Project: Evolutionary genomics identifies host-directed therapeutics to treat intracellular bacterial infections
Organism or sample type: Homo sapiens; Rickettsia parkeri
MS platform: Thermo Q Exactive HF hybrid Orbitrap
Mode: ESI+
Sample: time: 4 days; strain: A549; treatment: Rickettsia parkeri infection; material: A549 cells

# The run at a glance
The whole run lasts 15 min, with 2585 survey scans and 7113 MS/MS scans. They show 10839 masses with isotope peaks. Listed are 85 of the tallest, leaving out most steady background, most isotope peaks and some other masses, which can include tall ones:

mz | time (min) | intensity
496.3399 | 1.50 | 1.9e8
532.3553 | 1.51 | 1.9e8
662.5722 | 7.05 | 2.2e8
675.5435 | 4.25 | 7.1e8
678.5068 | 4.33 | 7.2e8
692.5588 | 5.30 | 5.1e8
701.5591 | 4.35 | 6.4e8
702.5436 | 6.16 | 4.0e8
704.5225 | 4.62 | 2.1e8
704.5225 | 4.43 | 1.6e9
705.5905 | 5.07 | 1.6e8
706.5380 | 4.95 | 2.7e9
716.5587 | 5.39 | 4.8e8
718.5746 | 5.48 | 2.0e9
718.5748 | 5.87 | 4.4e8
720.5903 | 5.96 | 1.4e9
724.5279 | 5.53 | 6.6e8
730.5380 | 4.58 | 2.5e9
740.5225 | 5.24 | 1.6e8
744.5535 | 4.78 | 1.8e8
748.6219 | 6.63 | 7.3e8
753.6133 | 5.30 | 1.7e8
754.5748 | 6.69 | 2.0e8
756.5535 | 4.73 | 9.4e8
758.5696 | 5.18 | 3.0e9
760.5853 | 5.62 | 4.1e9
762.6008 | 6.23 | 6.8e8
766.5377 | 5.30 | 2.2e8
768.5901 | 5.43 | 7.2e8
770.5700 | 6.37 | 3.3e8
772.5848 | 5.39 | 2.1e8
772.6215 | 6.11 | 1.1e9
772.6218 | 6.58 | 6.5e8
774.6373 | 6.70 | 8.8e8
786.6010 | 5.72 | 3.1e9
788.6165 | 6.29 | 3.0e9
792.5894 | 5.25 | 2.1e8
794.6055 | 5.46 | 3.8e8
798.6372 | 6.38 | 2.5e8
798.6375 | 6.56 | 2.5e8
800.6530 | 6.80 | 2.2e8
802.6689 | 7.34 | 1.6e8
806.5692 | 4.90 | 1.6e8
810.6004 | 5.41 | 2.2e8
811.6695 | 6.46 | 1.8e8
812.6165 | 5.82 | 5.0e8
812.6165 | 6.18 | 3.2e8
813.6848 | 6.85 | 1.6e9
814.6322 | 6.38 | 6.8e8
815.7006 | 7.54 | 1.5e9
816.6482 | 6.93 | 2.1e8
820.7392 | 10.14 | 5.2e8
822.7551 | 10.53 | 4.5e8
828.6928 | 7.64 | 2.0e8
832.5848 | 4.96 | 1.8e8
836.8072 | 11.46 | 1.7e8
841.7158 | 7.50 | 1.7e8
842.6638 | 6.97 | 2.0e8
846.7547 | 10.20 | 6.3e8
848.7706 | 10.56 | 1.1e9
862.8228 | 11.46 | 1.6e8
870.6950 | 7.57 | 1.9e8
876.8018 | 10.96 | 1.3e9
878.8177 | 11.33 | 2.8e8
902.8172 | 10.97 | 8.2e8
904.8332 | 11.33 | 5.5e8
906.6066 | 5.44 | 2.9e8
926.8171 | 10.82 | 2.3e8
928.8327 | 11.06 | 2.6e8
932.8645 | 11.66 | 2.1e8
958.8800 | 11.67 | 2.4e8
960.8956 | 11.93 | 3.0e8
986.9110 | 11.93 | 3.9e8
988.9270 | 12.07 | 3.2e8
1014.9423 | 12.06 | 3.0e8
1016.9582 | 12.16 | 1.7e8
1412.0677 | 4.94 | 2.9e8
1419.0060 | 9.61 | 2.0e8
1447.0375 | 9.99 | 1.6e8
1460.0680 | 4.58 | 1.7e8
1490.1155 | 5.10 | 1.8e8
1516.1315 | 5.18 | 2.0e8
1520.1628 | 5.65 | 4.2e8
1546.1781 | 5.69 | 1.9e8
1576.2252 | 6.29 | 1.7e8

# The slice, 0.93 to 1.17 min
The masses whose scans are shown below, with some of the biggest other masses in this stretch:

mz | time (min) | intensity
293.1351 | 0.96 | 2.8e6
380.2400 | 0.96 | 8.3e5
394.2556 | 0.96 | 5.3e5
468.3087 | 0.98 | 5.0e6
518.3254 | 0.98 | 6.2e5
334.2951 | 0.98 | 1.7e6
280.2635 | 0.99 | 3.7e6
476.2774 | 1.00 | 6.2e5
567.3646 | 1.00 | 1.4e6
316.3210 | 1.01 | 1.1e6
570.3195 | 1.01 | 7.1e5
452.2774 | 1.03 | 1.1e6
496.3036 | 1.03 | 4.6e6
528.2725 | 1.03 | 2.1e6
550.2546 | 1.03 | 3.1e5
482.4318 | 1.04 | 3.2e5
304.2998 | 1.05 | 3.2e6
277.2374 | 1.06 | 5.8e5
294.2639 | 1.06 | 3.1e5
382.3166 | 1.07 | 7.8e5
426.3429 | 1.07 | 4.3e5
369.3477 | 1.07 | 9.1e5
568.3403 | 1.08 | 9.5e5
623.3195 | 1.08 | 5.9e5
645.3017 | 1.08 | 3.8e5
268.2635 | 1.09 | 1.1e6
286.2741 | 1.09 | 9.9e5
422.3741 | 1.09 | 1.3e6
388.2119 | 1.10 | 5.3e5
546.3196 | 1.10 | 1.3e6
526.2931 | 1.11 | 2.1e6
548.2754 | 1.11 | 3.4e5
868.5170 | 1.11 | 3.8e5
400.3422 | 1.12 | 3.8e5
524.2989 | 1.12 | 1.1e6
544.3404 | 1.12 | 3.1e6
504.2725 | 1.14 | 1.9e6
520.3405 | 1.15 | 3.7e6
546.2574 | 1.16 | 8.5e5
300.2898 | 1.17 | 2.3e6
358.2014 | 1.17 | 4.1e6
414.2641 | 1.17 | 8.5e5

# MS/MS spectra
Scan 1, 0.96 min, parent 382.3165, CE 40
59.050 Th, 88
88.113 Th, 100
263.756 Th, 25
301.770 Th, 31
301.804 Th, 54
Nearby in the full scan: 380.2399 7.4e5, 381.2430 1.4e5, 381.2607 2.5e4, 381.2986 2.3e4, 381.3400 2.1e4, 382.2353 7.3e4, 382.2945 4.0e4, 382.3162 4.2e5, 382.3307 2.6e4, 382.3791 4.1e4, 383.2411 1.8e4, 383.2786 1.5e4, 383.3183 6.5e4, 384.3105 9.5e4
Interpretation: Best ion formula, uncertain: C19H44NO6+. Likely class: Organooxygen compounds. A better scan would help confirm this.
Peaks: 59.050 = C3H7O+

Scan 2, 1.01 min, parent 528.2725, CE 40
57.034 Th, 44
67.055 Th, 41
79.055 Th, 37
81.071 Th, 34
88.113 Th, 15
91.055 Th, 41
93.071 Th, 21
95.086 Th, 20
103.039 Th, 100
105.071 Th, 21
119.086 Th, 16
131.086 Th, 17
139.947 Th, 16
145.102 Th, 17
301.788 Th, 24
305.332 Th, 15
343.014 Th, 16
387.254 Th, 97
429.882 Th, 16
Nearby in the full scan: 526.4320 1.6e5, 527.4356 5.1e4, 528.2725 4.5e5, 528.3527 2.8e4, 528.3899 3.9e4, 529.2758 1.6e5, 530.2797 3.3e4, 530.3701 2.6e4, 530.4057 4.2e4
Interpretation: C26H43NO8P+; most likely C26H42NO8P as [M+H]+. No structure assigned. Likely class: Glycerophospholipids.
Peaks: 57.034 = C3H5O+; 67.055 = C5H7+; 79.055 = C6H7+; 81.071 = C6H9+; 88.113 = C5H14N+; 91.055 = C7H7+; 93.071 = C7H9+; 95.086 = C7H11+; 103.039 = C4H7O3+; 105.071 = C8H9+; 119.086 = C9H11+; 131.086 = C10H11+; 145.102 = C11H13+

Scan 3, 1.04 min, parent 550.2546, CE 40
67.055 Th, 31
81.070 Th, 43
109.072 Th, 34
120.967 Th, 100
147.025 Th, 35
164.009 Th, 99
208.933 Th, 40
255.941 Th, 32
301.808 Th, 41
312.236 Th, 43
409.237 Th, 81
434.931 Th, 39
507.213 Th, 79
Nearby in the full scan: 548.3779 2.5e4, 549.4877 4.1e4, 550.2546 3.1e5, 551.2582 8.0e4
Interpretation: Appears at about the same time as scan 2, and the two masses fit one molecule, C26H42NO8P, as [M+H]+ there and [M+Na]+ here. That would make the ion C26H42NNaO8P+.
Peaks: 67.055 = C5H7+; 81.070 = C6H9+; 164.009 = C2H8NNaO4P+; 409.237 = C24H34NaO4+; 507.213 = C24H37NaO8P+ (C2H5N lost)

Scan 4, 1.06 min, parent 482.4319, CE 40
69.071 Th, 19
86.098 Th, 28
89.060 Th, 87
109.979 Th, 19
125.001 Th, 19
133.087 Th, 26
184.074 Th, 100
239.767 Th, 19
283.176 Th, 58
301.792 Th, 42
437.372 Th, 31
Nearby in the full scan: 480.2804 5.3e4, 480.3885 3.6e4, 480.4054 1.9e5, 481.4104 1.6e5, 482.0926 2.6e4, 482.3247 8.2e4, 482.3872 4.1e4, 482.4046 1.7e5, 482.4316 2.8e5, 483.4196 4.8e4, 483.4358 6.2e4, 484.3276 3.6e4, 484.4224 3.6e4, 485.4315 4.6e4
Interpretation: Fragments with one fitting formula: 133.087 C6H13O3+, 89.060 C4H9O2+, 86.098 C5H12N+, 69.071 C5H9+. Often a marker: 133.087 (polyethylene glycol unit), 89.060 (polyethylene glycol unit); isomers are possible. No formula scored well. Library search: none. The spectrum may be mixed.

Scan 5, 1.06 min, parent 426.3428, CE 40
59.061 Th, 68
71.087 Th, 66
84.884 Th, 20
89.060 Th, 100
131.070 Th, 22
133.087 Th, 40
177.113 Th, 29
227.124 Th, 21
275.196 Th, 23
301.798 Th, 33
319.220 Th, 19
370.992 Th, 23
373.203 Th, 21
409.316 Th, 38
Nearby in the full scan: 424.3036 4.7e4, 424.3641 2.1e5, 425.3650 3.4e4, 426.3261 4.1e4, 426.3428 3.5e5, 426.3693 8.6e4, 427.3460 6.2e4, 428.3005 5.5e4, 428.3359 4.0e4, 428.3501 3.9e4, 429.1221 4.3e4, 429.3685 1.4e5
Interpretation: Best ion formula, uncertain: C21H48NO7+. The call may need more than this one scan.

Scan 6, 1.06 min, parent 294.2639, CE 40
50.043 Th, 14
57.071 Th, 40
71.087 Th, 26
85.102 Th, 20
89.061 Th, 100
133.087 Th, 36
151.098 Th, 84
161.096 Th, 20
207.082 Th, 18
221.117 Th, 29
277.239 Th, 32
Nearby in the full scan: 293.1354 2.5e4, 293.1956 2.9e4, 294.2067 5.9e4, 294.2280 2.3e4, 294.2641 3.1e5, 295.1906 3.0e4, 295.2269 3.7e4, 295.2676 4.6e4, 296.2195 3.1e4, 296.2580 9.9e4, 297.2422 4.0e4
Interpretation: Tentatively 2-[2-(2-nonoxyethoxy)ethoxy]ethanol, CCCCCCCCCOCCOCCOCCO (C15H32O4, [M+NH4]+). Likely class: Organooxygen compounds.
Peaks: 57.071 = C4H9+; 71.087 = C5H11+; 85.102 = C6H13+; 151.098 = C6H15O4+; 277.239 = C15H33O4+ (NH3 lost)
Ranked candidates for C15H32O4 [M+NH4]+: 51% 2-[2-(2-nonoxyethoxy)ethoxy]ethanol, CCCCCCCCCOCCOCCOCCO; 3% 2-[2-[2-(7-methyloctoxy)ethoxy]ethoxy]ethanol, CC(C)CCCCCCOCCOCCOCCO; 46% other

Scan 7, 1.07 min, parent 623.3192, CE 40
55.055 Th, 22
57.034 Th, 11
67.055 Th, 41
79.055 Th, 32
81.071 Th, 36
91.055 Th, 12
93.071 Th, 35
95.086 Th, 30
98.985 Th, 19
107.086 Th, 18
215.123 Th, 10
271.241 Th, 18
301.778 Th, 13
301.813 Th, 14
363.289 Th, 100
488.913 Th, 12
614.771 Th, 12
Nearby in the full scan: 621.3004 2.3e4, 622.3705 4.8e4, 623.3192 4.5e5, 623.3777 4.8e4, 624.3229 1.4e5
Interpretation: Ion formula C29H52O12P+; adduct and structure open. Likely class: Glycerophospholipids.
Peaks: 55.055 = C4H7+; 57.034 = C3H5O+; 67.055 = C5H7+; 79.055 = C6H7+; 81.071 = C6H9+; 91.055 = C7H7+; 93.071 = C7H9+; 95.086 = C7H11+; 98.985 = H4O4P+; 107.086 = C8H11+

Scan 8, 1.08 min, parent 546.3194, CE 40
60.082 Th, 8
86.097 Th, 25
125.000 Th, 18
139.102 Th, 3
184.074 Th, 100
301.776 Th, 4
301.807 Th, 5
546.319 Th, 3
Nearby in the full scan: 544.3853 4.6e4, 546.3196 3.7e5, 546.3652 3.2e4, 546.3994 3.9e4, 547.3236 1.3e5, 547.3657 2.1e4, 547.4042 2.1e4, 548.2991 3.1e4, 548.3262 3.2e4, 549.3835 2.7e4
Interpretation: Best ion formula, uncertain: C27H49NO8P+.
Peaks: 60.082 = C3H10N+; 86.097 = C5H12N+; 125.000 = C2H6O4P+; 184.074 = C5H15NO4P+; 546.319 = C27H49NO8P+ precursor

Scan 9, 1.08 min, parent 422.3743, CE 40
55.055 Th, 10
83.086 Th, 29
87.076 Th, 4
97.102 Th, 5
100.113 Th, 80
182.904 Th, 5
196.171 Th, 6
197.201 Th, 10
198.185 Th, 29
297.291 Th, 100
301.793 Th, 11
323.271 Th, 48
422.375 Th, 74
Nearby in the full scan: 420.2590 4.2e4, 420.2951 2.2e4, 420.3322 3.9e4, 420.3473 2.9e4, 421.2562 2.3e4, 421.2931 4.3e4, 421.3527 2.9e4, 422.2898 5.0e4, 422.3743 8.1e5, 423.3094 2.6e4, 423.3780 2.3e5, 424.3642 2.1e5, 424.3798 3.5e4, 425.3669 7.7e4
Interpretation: C25H48N3O2+; most likely C25H47N3O2 as [M+H]+. No structure assigned.
Peaks: 55.055 = C4H7+; 83.086 = C6H11+; 97.102 = C7H13+; 100.113 = C6H14N+; 196.171 = C12H22NO+; 323.271 = C19H35N2O2+ (C6H13N lost); 422.375 = C25H48N3O2+ precursor
Ranked candidates for C25H47N3O2 [M+H]+: 23% O=C(CCCCCCCCCCCNC(=O)NC1CCCCC1)NC1CCCCC1 (in silico); 77% other

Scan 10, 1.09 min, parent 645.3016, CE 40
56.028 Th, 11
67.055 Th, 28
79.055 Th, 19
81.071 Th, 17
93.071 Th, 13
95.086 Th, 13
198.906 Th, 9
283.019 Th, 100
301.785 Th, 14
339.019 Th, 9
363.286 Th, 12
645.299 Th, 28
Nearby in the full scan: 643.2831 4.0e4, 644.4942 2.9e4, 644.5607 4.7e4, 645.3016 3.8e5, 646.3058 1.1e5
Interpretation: Ion formula C29H51NaO12P+; adduct and structure open. This ion alone may not settle the call.

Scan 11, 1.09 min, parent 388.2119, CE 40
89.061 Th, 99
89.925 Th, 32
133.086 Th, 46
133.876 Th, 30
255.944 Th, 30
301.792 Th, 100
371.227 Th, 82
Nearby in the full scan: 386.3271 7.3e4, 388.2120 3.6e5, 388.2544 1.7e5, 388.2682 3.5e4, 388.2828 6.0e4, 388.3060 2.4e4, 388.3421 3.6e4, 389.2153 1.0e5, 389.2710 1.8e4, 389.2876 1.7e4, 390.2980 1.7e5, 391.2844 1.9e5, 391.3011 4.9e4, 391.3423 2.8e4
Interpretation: Best ion formula, uncertain: C22H30NO5+. A better scan would help confirm this. Some main peaks are unassigned, so the spectrum may be mixed.

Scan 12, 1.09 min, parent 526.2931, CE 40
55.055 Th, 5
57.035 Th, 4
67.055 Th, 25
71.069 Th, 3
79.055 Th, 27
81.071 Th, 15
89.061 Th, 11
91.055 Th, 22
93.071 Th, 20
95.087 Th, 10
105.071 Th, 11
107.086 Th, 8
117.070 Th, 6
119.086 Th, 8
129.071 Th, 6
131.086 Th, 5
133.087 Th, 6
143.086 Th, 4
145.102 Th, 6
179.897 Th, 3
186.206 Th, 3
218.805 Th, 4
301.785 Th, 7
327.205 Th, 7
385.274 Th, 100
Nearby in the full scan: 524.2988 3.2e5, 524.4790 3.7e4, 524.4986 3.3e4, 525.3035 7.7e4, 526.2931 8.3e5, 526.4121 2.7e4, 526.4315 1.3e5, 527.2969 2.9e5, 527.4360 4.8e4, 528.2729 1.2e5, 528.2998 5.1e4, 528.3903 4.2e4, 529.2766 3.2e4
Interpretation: [M+H]+ of LPE 22:6, C27H44NO7P (rule-based lipid annotation).
Peaks: 55.055 = C4H7+; 67.055 = C5H7+; 79.055 = C6H7+; 81.071 = C6H9+; 91.055 = C7H7+; 93.071 = C7H9+; 95.087 = C7H11+; 105.071 = C8H9+; 107.086 = C8H11+; 117.070 = C9H9+; 119.086 = C9H11+; 129.071 = C10H9+; 131.086 = C10H11+; 143.086 = C11H11+; 145.102 = C11H13+

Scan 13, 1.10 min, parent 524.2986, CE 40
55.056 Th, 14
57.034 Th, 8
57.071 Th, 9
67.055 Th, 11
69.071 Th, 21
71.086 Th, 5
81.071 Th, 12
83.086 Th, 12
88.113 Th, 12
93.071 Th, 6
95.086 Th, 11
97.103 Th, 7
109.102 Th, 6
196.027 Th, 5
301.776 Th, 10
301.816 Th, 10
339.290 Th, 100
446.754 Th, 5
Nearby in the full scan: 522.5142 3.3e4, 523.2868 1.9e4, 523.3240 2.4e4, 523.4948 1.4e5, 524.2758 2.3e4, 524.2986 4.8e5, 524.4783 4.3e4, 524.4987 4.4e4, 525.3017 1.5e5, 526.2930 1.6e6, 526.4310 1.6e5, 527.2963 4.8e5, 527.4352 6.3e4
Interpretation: Ion formula C24H47NO9P+; adduct and structure open.

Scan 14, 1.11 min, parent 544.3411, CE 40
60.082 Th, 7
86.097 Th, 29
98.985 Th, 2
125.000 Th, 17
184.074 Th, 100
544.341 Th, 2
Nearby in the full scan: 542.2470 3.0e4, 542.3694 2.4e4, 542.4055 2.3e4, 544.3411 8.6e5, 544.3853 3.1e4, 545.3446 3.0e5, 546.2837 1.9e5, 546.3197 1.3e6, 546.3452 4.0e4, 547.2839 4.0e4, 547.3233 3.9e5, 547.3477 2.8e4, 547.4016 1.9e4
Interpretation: Likely the lipid LPC 20:4 (C28H50NO7P, [M+H]+).
Peaks: 60.082 = C3H10N+; 86.097 = C5H12N+; 125.000 = C2H6O4P+; 184.074 = C5H15NO4P+; 544.341 = C28H51NO7P+ precursor

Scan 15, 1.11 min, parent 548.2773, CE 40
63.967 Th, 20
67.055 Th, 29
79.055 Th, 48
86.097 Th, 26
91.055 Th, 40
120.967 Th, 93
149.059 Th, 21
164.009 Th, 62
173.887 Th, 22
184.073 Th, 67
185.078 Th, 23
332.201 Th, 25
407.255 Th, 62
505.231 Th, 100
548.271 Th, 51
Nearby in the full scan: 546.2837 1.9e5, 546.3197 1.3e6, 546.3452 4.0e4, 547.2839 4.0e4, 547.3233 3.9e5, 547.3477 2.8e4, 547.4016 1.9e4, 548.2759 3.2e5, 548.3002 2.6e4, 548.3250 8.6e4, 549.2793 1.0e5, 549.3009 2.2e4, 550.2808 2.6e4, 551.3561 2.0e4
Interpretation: Appears at about the same time as scan 12, and together they fit one molecule, C27H44NO7P, as [M+H]+ there and [M+Na]+ here. Going by this scan only: Fragments with one fitting formula: 91.055 C7H7+, 86.097 C5H12N+, 79.055 C6H7+, 67.055 C5H7+. Often a marker: 91.055 (benzyl or tropylium); isomers are possible. No formula scored well. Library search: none.

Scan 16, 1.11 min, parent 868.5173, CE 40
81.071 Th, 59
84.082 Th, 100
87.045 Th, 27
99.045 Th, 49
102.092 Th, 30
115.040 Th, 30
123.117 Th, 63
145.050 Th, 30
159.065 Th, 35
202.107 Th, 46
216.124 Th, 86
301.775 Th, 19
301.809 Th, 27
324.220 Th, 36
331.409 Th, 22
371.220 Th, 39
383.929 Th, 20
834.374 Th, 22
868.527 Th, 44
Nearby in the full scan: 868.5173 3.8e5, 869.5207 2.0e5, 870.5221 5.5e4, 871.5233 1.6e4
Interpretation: Fragments with one fitting formula: 123.117 C9H15+, 115.040 C5H7O3+, 102.092 C5H12NO+, 99.045 C5H7O2+, 87.045 C4H7O2+, 84.082 C5H10N+, 81.071 C6H9+. Often a marker: 84.082 (lysine or pipecolate immonium); isomers are possible. No formula scored well. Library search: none.

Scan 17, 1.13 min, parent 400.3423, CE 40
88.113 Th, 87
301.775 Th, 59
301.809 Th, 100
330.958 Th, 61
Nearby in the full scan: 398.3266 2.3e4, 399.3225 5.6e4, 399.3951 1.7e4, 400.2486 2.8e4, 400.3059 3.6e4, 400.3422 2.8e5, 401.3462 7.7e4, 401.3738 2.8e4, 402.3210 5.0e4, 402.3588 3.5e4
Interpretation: Ion formula C23H46NO4+; adduct and structure open. Some main peaks are unassigned, so the spectrum may be mixed.

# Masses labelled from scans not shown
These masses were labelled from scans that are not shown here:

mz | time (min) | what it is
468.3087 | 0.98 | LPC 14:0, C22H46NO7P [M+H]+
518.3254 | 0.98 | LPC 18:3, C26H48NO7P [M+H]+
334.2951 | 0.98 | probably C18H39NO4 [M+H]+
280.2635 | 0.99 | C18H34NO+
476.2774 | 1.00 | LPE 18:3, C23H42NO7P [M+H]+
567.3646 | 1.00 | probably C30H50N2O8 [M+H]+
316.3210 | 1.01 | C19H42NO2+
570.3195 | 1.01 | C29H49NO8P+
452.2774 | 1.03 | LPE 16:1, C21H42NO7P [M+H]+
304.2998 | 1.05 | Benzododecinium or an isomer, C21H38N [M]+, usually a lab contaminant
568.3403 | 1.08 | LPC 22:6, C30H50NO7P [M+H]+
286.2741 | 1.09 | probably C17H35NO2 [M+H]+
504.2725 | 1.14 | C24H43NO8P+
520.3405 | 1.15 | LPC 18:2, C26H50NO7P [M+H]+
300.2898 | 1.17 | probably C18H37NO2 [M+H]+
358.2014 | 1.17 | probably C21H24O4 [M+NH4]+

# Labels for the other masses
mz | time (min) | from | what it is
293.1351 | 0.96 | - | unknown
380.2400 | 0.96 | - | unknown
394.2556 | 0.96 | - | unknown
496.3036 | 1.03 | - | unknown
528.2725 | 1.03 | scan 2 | probably C26H42NO8P [M+H]+
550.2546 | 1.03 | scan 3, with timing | probably [M+Na]+ of the molecule that gives 528.2725 (C26H42NO8P)
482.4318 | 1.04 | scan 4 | unknown
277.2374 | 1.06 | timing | probably [M+H]+ of the molecule that gives 294.2639 (tentatively 2-[2-(2-nonoxyethoxy)ethoxy]ethanol), usually a lab contaminant
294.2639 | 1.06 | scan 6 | tentatively 2-[2-(2-nonoxyethoxy)ethoxy]ethanol, C15H32O4 [M+NH4]+, usually a lab contaminant
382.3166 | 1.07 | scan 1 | tentatively C19H44NO6+
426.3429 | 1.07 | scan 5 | tentatively C21H48NO7+
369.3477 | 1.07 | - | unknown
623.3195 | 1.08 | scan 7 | C29H52O12P+
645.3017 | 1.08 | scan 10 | probably C29H51NaO12P+
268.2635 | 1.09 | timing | probably [M+H-H2O]+ of the molecule that gives 286.2741 (C17H35NO2)
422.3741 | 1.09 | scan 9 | probably C25H47N3O2 [M+H]+
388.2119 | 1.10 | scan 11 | tentatively C22H30NO5+ (the spectrum may be mixed)
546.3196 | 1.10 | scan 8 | tentatively C27H49NO8P+
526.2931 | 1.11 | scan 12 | LPE 22:6, C27H44NO7P [M+H]+
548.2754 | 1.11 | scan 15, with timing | probably [M+Na]+ of the molecule that gives 526.2931 (LPE 22:6)
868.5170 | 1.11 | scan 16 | unknown
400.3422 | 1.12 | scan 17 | probably C23H46NO4+ (the spectrum may be mixed)
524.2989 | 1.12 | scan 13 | probably C24H47NO9P+
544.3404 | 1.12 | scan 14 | likely LPC 20:4, C28H50NO7P [M+H]+
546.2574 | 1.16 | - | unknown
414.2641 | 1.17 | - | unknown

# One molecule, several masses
- At 1.03 min, 2 masses probably come from one molecule, C26H42NO8P: 528.2725 [M+H]+ and 550.2546 [M+Na]+.
- At 1.06 min, 2 masses probably come from one molecule, tentatively 2-[2-(2-nonoxyethoxy)ethoxy]ethanol (C15H32O4), usually a lab contaminant: 294.2639 [M+NH4]+ and 277.2374 [M+H]+.
- At 1.09 min, 2 masses probably come from one molecule, C17H35NO2: 286.2741 [M+H]+ and 268.2635 [M+H-H2O]+.
- At 1.11 min, 2 masses probably come from one molecule, LPE 22:6 (C27H44NO7P): 526.2931 [M+H]+ and 548.2754 [M+Na]+.